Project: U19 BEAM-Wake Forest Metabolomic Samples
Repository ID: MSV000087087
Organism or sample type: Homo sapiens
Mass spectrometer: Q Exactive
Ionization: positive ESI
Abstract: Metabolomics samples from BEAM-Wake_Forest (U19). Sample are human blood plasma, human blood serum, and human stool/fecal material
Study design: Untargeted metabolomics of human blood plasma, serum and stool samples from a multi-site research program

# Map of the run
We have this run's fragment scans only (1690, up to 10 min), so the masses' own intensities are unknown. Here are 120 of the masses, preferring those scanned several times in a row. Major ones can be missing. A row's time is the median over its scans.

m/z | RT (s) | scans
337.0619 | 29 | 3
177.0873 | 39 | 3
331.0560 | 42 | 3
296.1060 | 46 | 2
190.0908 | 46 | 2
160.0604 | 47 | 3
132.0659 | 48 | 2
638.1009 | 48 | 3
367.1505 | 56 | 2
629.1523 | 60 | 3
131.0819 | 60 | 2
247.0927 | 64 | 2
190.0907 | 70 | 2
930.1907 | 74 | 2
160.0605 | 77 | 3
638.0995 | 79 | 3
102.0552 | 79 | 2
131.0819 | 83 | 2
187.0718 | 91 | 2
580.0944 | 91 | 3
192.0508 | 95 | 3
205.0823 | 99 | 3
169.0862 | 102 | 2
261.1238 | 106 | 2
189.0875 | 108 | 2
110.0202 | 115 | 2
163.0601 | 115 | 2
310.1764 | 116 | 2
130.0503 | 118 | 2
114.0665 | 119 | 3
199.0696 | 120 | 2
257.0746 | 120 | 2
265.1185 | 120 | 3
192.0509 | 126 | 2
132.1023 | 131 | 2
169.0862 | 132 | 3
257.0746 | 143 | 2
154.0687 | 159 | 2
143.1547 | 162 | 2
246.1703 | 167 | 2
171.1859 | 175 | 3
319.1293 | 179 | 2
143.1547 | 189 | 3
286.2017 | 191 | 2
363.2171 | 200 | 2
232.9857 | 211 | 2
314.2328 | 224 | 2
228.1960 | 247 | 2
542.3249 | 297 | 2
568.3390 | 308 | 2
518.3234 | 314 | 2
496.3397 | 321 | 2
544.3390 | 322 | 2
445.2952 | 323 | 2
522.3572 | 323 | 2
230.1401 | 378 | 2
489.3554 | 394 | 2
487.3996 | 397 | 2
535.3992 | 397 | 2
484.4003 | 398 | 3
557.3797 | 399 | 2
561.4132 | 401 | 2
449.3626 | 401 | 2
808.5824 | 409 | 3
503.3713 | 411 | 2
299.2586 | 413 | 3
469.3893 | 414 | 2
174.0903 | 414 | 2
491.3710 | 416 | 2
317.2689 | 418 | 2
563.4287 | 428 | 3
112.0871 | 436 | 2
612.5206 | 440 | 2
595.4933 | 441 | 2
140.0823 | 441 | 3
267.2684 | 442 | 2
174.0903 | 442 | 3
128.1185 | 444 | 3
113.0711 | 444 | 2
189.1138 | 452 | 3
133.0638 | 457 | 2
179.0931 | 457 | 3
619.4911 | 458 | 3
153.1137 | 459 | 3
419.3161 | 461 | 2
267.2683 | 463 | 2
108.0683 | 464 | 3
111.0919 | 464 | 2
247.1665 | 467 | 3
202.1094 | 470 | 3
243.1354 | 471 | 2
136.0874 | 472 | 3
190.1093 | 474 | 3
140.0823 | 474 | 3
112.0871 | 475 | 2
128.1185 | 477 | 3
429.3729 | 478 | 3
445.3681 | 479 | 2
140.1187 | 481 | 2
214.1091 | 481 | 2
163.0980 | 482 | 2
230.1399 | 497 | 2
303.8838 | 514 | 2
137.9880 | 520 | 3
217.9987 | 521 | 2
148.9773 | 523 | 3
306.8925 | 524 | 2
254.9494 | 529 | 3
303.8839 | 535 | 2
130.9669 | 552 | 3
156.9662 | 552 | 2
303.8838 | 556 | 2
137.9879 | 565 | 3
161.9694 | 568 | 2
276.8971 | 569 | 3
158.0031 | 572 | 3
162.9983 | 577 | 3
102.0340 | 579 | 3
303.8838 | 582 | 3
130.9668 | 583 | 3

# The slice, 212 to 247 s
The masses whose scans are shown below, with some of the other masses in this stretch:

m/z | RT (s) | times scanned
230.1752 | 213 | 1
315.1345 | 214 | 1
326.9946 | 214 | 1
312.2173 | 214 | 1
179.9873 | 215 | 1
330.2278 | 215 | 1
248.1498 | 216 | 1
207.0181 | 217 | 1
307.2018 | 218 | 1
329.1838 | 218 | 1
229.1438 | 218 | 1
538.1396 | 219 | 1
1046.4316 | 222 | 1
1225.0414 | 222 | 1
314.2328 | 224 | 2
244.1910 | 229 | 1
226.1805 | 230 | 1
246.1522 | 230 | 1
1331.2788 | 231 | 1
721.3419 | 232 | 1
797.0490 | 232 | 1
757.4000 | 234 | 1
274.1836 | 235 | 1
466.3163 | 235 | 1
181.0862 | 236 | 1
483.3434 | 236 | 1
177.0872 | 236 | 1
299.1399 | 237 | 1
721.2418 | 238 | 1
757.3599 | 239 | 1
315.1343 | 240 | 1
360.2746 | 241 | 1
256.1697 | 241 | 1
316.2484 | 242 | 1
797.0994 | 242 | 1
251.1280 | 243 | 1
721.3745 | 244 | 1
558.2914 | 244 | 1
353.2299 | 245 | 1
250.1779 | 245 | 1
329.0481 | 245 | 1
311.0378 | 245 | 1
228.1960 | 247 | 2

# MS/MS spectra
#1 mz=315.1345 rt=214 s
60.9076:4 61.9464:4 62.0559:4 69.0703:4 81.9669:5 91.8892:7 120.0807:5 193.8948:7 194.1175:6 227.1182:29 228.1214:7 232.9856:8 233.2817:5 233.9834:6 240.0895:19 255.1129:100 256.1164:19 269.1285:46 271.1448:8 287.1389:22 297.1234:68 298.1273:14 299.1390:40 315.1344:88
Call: C17H19N2O4+; most likely C17H18N2O4 as [M+H]+. No structure assigned.
Fragment ions: 69.0703: C5H9+; 120.0807: C8H10N+ (loss of C9H9NO4); 194.1175: C11H16NO2+ (loss of C6H3NO2); 227.1182: C14H15N2O+ (loss of C3H4O3); 240.0895: C14H12N2O2+•; 255.1129: C15H15N2O2+ (loss of C2H4O2); 269.1285: C16H17N2O2+ (loss of CH2O2); 271.1448: C16H19N2O2+ (loss of CO2); 287.1389: C16H19N2O3+ (loss of CO); 297.1234: C17H17N2O3+ (loss of H2O); 315.1344: precursor

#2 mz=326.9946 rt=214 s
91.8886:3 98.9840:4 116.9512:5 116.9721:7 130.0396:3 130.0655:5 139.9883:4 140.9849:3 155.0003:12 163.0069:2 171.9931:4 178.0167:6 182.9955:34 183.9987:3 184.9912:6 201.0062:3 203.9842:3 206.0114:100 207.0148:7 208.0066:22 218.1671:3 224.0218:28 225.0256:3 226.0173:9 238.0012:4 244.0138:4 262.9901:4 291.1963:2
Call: Formula: undetermined. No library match.

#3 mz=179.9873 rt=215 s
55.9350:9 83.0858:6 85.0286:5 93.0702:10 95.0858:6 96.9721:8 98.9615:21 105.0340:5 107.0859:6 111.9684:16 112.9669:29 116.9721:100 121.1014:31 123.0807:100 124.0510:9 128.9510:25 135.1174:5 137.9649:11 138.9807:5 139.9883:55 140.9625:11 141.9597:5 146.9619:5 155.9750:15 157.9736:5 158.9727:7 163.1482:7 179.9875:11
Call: Reads as inorganic or metal-containing ion.

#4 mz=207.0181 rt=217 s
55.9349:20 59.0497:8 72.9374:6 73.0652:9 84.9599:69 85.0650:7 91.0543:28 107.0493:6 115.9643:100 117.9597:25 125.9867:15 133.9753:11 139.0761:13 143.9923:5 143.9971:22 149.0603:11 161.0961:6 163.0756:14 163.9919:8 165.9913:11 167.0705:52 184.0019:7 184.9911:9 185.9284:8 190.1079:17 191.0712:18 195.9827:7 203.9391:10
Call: Low-mass fragments fit 59.0497 C3H7O+. Formula: undetermined. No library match.

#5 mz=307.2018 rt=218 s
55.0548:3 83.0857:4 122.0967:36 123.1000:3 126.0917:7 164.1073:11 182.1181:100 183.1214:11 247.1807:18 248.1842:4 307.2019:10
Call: Ion formula probably C17H27N2O3+.
Fragment ions: 83.0857: C6H11+; 122.0967: C8H12N+ (loss of C9H15NO3); 126.0917: C7H12NO+ (loss of C10H15NO2); 164.1073: C10H14NO+ (loss of C7H13NO2); 182.1181: C10H16NO2+ (loss of C7H11NO); 247.1807: C15H23N2O+ (loss of C2H4O2); 307.2019: precursor

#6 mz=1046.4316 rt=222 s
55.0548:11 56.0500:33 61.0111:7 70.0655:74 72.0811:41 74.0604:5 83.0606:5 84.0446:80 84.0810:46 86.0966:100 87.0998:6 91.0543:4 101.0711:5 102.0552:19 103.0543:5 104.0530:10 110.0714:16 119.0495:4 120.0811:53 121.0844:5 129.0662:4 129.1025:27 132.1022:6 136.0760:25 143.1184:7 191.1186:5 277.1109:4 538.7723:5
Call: Low-mass fragments fit 143.1184 C7H15N2O+, 136.0760 C8H10NO+, 132.1022 C6H14NO2+, 129.1025 C6H13N2O+, 120.0811 C8H10N+, 110.0714 C5H8N3+, 102.0552 C4H8NO2+, 86.0966 C5H12N+, 84.0810 C5H10N+, 84.0446 C4H6NO+, 74.0604 C3H8NO+, 72.0811 C4H10N+, 70.0655 C4H8N+, 56.0500 C3H6N+, 55.0548 C4H7+. Possible markers: 136.0760 (tyrosine immonium), 120.0811 (phenylalanine immonium), 110.0714 (histidine immonium). Formula: undetermined. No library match.

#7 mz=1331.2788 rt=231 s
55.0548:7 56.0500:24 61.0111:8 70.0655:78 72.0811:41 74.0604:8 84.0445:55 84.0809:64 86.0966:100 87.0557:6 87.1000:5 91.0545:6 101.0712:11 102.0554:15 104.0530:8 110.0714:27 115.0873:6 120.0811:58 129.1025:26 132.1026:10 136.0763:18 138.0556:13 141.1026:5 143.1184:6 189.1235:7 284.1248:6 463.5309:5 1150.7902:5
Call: Low-mass fragments fit 143.1184 C7H15N2O+, 138.0556 C7H8NO2+, 136.0763 C8H10NO+, 132.1026 C6H14NO2+, 129.1025 C6H13N2O+, 120.0811 C8H10N+, 115.0873 C5H11N2O+, 110.0714 C5H8N3+, 102.0554 C4H8NO2+, 101.0712 C4H9N2O+, 91.0545 C7H7+, 87.0557 C3H7N2O+, 86.0966 C5H12N+, 84.0809 C5H10N+, 84.0445 C4H6NO+, 74.0604 C3H8NO+, 72.0811 C4H10N+, 70.0655 C4H8N+, 56.0500 C3H6N+. Possible markers: 136.0763 (tyrosine immonium), 120.0811 (phenylalanine immonium), 110.0714 (histidine immonium). Formula: undetermined. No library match.

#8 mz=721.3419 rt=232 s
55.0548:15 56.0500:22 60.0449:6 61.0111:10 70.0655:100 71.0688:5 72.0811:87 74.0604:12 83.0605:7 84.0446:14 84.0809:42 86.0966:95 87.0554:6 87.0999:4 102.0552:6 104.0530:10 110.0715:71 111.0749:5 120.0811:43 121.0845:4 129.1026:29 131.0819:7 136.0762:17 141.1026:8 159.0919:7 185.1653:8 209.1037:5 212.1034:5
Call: Low-mass fragments fit 159.0919 C10H11N2+, 141.1026 C7H13N2O+, 136.0762 C8H10NO+, 131.0819 C5H11N2O2+, 129.1026 C6H13N2O+, 120.0811 C8H10N+, 110.0715 C5H8N3+, 102.0552 C4H8NO2+, 87.0554 C3H7N2O+, 86.0966 C5H12N+, 84.0809 C5H10N+, 84.0446 C4H6NO+, 83.0605 C4H7N2+, 74.0604 C3H8NO+, 72.0811 C4H10N+, 70.0655 C4H8N+, 60.0449 C2H6NO+, 56.0500 C3H6N+, 55.0548 C4H7+. Possible markers: 136.0762 (tyrosine immonium), 120.0811 (phenylalanine immonium), 110.0715 (histidine immonium). Formula: undetermined. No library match.

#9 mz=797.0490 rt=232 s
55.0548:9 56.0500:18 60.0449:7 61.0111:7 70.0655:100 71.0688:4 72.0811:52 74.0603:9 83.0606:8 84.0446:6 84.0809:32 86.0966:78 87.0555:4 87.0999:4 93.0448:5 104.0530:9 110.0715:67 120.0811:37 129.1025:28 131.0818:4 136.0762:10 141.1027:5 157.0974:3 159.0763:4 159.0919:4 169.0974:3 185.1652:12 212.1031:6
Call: Low-mass fragments fit 141.1027 C7H13N2O+, 136.0762 C8H10NO+, 129.1025 C6H13N2O+, 120.0811 C8H10N+, 110.0715 C5H8N3+, 93.0448 C5H5N2+, 86.0966 C5H12N+, 84.0809 C5H10N+, 84.0446 C4H6NO+, 83.0606 C4H7N2+, 74.0603 C3H8NO+, 72.0811 C4H10N+, 70.0655 C4H8N+, 60.0449 C2H6NO+, 56.0500 C3H6N+, 55.0548 C4H7+. Possible markers: 120.0811 (phenylalanine immonium), 110.0715 (histidine immonium), 86.0966 (leucine or isoleucine immonium). Formula: undetermined. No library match.

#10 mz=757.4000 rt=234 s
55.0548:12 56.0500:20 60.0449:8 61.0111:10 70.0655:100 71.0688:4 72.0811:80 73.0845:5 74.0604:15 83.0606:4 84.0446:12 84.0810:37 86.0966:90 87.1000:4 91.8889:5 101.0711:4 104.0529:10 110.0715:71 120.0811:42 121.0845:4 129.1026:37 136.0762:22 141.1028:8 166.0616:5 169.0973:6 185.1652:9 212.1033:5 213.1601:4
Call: Low-mass fragments fit 169.0973 C8H13N2O2+, 141.1028 C7H13N2O+, 136.0762 C8H10NO+, 129.1026 C6H13N2O+, 120.0811 C8H10N+, 110.0715 C5H8N3+, 86.0966 C5H12N+, 84.0810 C5H10N+, 84.0446 C4H6NO+, 74.0604 C3H8NO+, 72.0811 C4H10N+, 70.0655 C4H8N+, 60.0449 C2H6NO+, 56.0500 C3H6N+, 55.0548 C4H7+. Possible markers: 136.0762 (tyrosine immonium), 120.0811 (phenylalanine immonium), 110.0715 (histidine immonium). Formula: undetermined. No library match.

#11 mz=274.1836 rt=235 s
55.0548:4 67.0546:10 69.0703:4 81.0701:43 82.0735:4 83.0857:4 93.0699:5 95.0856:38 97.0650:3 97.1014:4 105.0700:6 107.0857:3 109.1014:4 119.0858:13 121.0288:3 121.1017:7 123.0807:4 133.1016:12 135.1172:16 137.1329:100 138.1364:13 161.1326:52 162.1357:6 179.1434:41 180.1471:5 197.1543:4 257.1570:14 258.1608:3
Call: Composition C14H28NO2S+; not identified further.
Fragment ions: 67.0546: C5H7+; 69.0703: C5H9+; 81.0701: C6H9+ (loss of C8H19NO2S); 93.0699: C7H9+; 95.0856: C7H11+ (loss of C7H17NO2S); 105.0700: C8H9+; 109.1014: C8H13+ (loss of C6H15NO2S); 119.0858: C9H11+; 121.1017: C9H13+; 123.0807: C8H11O+; 133.1016: C10H13+; 135.1172: C10H15+; 137.1329: C10H17+ (loss of C4H11NO2S); 161.1326: C12H17+; 179.1434: C12H19O+; 197.1543: C12H21O2+ (loss of C2H7NS); 257.1570: C14H25O2S+ (loss of NH3)

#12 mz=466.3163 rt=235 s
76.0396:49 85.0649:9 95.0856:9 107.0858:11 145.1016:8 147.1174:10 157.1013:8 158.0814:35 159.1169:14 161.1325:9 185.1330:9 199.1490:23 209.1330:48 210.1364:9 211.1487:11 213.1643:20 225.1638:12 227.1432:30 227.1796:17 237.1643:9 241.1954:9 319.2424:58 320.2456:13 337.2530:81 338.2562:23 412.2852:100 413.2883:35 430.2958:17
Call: C26H43NO6, seen as [M+H]+. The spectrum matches glycocholic acid, CC(CCC(O)=NCC(=O)O)C1CCC2C3C(O)CC4CC(O)CCC4(C)C3CC(O)C12C (MSI level 2). A positional isomer or stereoisomer could give the same spectrum.
Fragment ions: 76.0396: C2H6NO2+; 85.0649: C5H9O+; 95.0856: C7H11+; 107.0858: C8H11+; 145.1016: C11H13+; 147.1174: C11H15+; 157.1013: C12H13+; 158.0814: C7H12NO3+ (*C(C)CCC(O)=NCC(=O)O); 159.1169: C12H15+; 161.1325: C12H17+; 185.1330: C14H17+; 199.1490: C15H19+; 209.1330: C16H17+; 211.1487: C16H19+; 213.1643: C16H21+; 225.1638: C17H21+; 227.1432: C16H19O+; 227.1796: C17H23+; 237.1643: C18H21+; 241.1954: C18H25+; 319.2424: C24H31+; 337.2530: C24H33O+; 412.2852: C26H38NO3+ (loss of 3 H2O); 430.2958: C26H40NO4+ (loss of 2 H2O)

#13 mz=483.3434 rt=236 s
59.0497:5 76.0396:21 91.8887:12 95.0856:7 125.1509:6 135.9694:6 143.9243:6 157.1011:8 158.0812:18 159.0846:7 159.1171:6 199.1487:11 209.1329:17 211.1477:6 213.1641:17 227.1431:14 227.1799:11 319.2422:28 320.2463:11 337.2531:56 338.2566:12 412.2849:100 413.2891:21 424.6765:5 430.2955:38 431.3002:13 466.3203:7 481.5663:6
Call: Elutes with scan 12, and the two masses fit one molecule, C26H43NO6, as [M+H]+ there and [M+NH4]+ here. Formula C26H43NO6, ion [M+NH4]+. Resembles glycocholic acid (CC(CCC(O)=NCC(=O)O)C1CCC2C3C(O)CC4CC(O)CCC4(C)C3CC(O)C12C) but not peak for peak; possibly an isomer.
Fragment ions: 76.0396: C2H6NO2+; 95.0856: C7H11+; 157.1011: C12H13+; 158.0812: C7H12NO3+; 159.1171: C12H15+; 199.1487: C15H19+; 209.1329: C16H17+; 211.1477: C16H19+; 213.1641: C16H21+; 227.1431: C16H19O+; 227.1799: C17H23+; 319.2422: C24H31+; 337.2531: C24H33O+; 412.2849: C26H38NO3+; 430.2955: C26H40NO4+ (loss of 2 H2O + NH3)

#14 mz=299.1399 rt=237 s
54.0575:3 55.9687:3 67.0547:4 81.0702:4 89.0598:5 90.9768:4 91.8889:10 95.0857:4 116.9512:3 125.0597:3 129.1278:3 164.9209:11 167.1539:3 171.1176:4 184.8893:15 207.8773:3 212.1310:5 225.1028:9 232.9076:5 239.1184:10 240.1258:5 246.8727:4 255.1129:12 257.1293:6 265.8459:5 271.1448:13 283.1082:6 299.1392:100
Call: C17H19N2O3+; most likely C17H18N2O3 as [M+H]+. No structure assigned. This scan alone may not settle the call.
Fragment ions: 67.0547: C5H7+; 81.0702: C6H9+; 95.0857: C7H11+; 125.0597: C7H9O2+ (loss of C10H10N2O); 171.1176: C13H15+ (loss of C4H4N2O3); 212.1310: C14H16N2+•; 225.1028: C14H13N2O+ (loss of C3H6O2); 239.1184: C15H15N2O+ (loss of C2H4O2); 240.1258: C15H16N2O+•; 255.1129: C15H15N2O2+ (loss of C2H4O); 257.1293: C15H17N2O2+ (loss of C2H2O); 271.1448: C16H19N2O2+ (loss of CO); 283.1082: C16H15N2O3+ (loss of CH4); 299.1392: precursor

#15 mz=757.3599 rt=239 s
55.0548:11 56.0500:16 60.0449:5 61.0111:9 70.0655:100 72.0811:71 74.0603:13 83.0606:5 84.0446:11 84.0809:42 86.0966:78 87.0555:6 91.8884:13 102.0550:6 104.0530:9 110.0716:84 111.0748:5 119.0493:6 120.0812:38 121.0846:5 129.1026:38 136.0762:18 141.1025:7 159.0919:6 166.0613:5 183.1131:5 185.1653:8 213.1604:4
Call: Low-mass fragments fit 159.0919 C10H11N2+, 141.1025 C7H13N2O+, 136.0762 C8H10NO+, 129.1026 C6H13N2O+, 120.0812 C8H10N+, 110.0716 C5H8N3+, 102.0550 C4H8NO2+, 87.0555 C3H7N2O+, 86.0966 C5H12N+, 84.0809 C5H10N+, 84.0446 C4H6NO+, 74.0603 C3H8NO+, 72.0811 C4H10N+, 70.0655 C4H8N+, 60.0449 C2H6NO+, 56.0500 C3H6N+, 55.0548 C4H7+. Possible markers: 136.0762 (tyrosine immonium), 120.0812 (phenylalanine immonium), 110.0716 (histidine immonium). Tentative formulas, best first: C37H53N6O9S+ 0.10. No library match.

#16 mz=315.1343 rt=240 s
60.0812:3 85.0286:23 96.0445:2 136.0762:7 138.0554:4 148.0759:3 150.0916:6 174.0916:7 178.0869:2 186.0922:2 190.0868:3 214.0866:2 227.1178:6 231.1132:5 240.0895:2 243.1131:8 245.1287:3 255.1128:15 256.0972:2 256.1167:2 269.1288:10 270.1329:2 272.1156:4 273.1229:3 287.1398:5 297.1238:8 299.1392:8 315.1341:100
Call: C17H19N2O4+; most likely C17H18N2O4 as [M+H]+. No structure assigned.
Fragment ions: 60.0812: C3H10N+; 85.0286: C4H5O2+; 96.0445: C5H6NO+; 136.0762: C8H10NO+ (loss of C9H9NO3); 138.0554: C7H8NO2+ (loss of C10H11NO2); 148.0759: C9H10NO+ (loss of C8H9NO3); 150.0916: C9H12NO+ (loss of C8H7NO3); 174.0916: C11H12NO+ (loss of C6H7NO3); 178.0869: C10H12NO2+ (loss of C7H7NO2); 186.0922: C12H12NO+ (loss of C5H7NO3); 190.0868: C11H12NO2+ (loss of C6H7NO2); 214.0866: C13H12NO2+ (loss of C4H7NO2); 227.1178: C14H15N2O+ (loss of C3H4O3); 231.1132: C13H15N2O2+ (loss of C4H4O2); 243.1131: C14H15N2O2+ (loss of C3H4O2); 245.1287: C14H17N2O2+ (loss of C3H2O2); 255.1128: C15H15N2O2+ (loss of C2H4O2); 256.0972: C15H14NO3+ (loss of C2H5NO); 269.1288: C16H17N2O2+ (loss of CH2O2); 272.1156: C15H16N2O3+•; 273.1229: C15H17N2O3+ (loss of C2H2O); 287.1398: C16H19N2O3+ (loss of CO); 297.1238: C17H17N2O3+ (loss of H2O); 315.1341: precursor

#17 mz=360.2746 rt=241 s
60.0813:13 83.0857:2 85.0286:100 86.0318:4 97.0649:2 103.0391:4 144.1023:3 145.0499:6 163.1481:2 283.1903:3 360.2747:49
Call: Level 3: CAR 12:0;O | C19H37NO5 | [M+H]+. Only the carbons, unsaturation and extra oxygens of the chain are known.
Fragment ions: 60.0813: C3H10N+; 85.0286: C4H5O2+; 145.0499: C6H9O4+; 360.2747: precursor

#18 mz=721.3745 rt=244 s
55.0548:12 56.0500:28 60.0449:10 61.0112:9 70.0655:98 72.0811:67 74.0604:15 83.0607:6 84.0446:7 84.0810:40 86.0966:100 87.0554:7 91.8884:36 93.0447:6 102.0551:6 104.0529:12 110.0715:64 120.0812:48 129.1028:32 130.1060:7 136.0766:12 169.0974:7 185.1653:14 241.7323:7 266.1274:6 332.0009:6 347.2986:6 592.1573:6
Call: Low-mass fragments fit 169.0974 C8H13N2O2+, 129.1028 C6H13N2O+, 120.0812 C8H10N+, 110.0715 C5H8N3+, 102.0551 C4H8NO2+, 93.0447 C5H5N2+, 87.0554 C3H7N2O+, 86.0966 C5H12N+, 84.0810 C5H10N+, 84.0446 C4H6NO+, 83.0607 C4H7N2+, 74.0604 C3H8NO+, 72.0811 C4H10N+, 70.0655 C4H8N+, 60.0449 C2H6NO+, 56.0500 C3H6N+, 55.0548 C4H7+. Possible markers: 120.0812 (phenylalanine immonium), 110.0715 (histidine immonium), 86.0966 (leucine or isoleucine immonium). Formula: undetermined. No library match.

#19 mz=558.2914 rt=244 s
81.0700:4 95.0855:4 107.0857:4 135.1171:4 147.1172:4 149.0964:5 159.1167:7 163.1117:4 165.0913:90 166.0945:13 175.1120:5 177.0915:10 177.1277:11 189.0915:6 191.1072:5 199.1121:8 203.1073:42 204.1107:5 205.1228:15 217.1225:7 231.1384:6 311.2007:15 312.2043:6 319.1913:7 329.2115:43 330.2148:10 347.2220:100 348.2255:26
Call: C27H44NO11+; most likely C27H40O11 as [M+NH4]+. No structure assigned.
Fragment ions: 81.0700: C6H9+; 95.0855: C7H11+; 135.1171: C10H15+; 147.1172: C11H15+; 149.0964: C10H13O+; 159.1167: C12H15+; 165.0913: C10H13O2+; 175.1120: C12H15O+; 177.0915: C11H13O2+; 177.1277: C12H17O+; 189.0915: C12H13O2+; 191.1072: C12H15O2+; 199.1121: C14H15O+; 203.1073: C13H15O2+; 205.1228: C13H17O2+; 217.1225: C14H17O2+; 231.1384: C15H19O2+; 319.1913: C19H27O4+; 329.2115: C21H29O3+; 347.2220: C21H31O4+

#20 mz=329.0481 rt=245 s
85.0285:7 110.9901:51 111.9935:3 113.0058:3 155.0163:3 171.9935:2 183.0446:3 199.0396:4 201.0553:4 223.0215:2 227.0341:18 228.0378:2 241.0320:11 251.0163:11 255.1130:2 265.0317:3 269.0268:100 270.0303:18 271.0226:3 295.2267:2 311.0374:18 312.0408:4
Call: Ion formula probably C17H13O5S+.
Fragment ions: 85.0285: C4H5O2+; 110.9901: C5H3OS+; 199.0396: C12H7O3+ (loss of C5H6O2S); 227.0341: C13H7O4+ (loss of C4H6OS); 241.0320: C14H9O2S+ (loss of C3H4O3); 269.0268: C15H9O3S+ (loss of C2H4O2); 311.0374: C17H11O4S+ (loss of H2O)

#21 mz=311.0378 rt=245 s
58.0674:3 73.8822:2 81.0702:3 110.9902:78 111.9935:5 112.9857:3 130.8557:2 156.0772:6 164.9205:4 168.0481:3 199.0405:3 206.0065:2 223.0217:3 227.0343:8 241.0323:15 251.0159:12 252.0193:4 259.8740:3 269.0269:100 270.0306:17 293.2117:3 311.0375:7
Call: Mass differences fit C2H2O to 269.0269, C2H4O2 to 251.0159. Low-mass fragments fit 156.0772 C6H10N3O2+. Tentative formulas, best first: C17H11O4S+ 0.35. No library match.

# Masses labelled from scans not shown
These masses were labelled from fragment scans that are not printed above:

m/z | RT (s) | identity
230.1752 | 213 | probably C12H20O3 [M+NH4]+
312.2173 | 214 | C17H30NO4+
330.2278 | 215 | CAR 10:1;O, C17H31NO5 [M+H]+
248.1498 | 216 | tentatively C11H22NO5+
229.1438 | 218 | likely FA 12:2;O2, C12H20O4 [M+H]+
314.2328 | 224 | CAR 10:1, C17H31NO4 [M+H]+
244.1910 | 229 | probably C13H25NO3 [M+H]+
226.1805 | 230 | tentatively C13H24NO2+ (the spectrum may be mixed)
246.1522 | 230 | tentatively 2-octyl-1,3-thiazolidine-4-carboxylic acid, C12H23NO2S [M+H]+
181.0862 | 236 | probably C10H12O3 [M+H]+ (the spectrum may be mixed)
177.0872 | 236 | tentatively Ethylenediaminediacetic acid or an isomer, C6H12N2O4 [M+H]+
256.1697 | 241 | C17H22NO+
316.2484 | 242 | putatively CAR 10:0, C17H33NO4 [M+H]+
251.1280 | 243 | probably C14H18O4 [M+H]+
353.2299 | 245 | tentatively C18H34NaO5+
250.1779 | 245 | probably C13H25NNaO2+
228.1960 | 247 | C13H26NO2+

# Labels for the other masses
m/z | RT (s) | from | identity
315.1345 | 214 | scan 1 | probably C17H18N2O4 [M+H]+
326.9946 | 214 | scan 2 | unknown
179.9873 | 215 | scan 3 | probably an inorganic or metal-containing ion
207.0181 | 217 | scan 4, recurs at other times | unknown (perhaps background, or a peak's tail)
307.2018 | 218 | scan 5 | tentatively C17H27N2O3+
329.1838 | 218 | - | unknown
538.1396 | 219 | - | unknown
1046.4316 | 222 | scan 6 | unknown
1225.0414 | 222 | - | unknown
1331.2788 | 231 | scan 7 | unknown
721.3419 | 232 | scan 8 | unknown
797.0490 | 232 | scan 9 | unknown
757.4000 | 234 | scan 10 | unknown
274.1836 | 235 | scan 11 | C14H28NO2S+
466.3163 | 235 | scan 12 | putatively glycocholic acid, C26H43NO6 [M+H]+
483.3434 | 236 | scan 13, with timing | probably [M+NH4]+ of the molecule that gives 466.3163 (putatively glycocholic acid)
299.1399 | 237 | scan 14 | probably C17H18N2O3 [M+H]+
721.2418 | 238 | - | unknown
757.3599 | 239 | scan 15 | unknown
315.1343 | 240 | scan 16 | probably C17H18N2O4 [M+H]+
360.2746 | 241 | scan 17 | CAR 12:0;O, C19H37NO5 [M+H]+
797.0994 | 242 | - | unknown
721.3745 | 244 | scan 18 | unknown
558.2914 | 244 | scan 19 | probably C27H40O11 [M+NH4]+
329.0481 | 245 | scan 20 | tentatively C17H13O5S+
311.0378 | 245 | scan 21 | unknown

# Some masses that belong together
- At 235 s, 2 masses probably come from one molecule, putatively glycocholic acid (C26H43NO6): 466.3163 [M+H]+ and 483.3434 [M+NH4]+.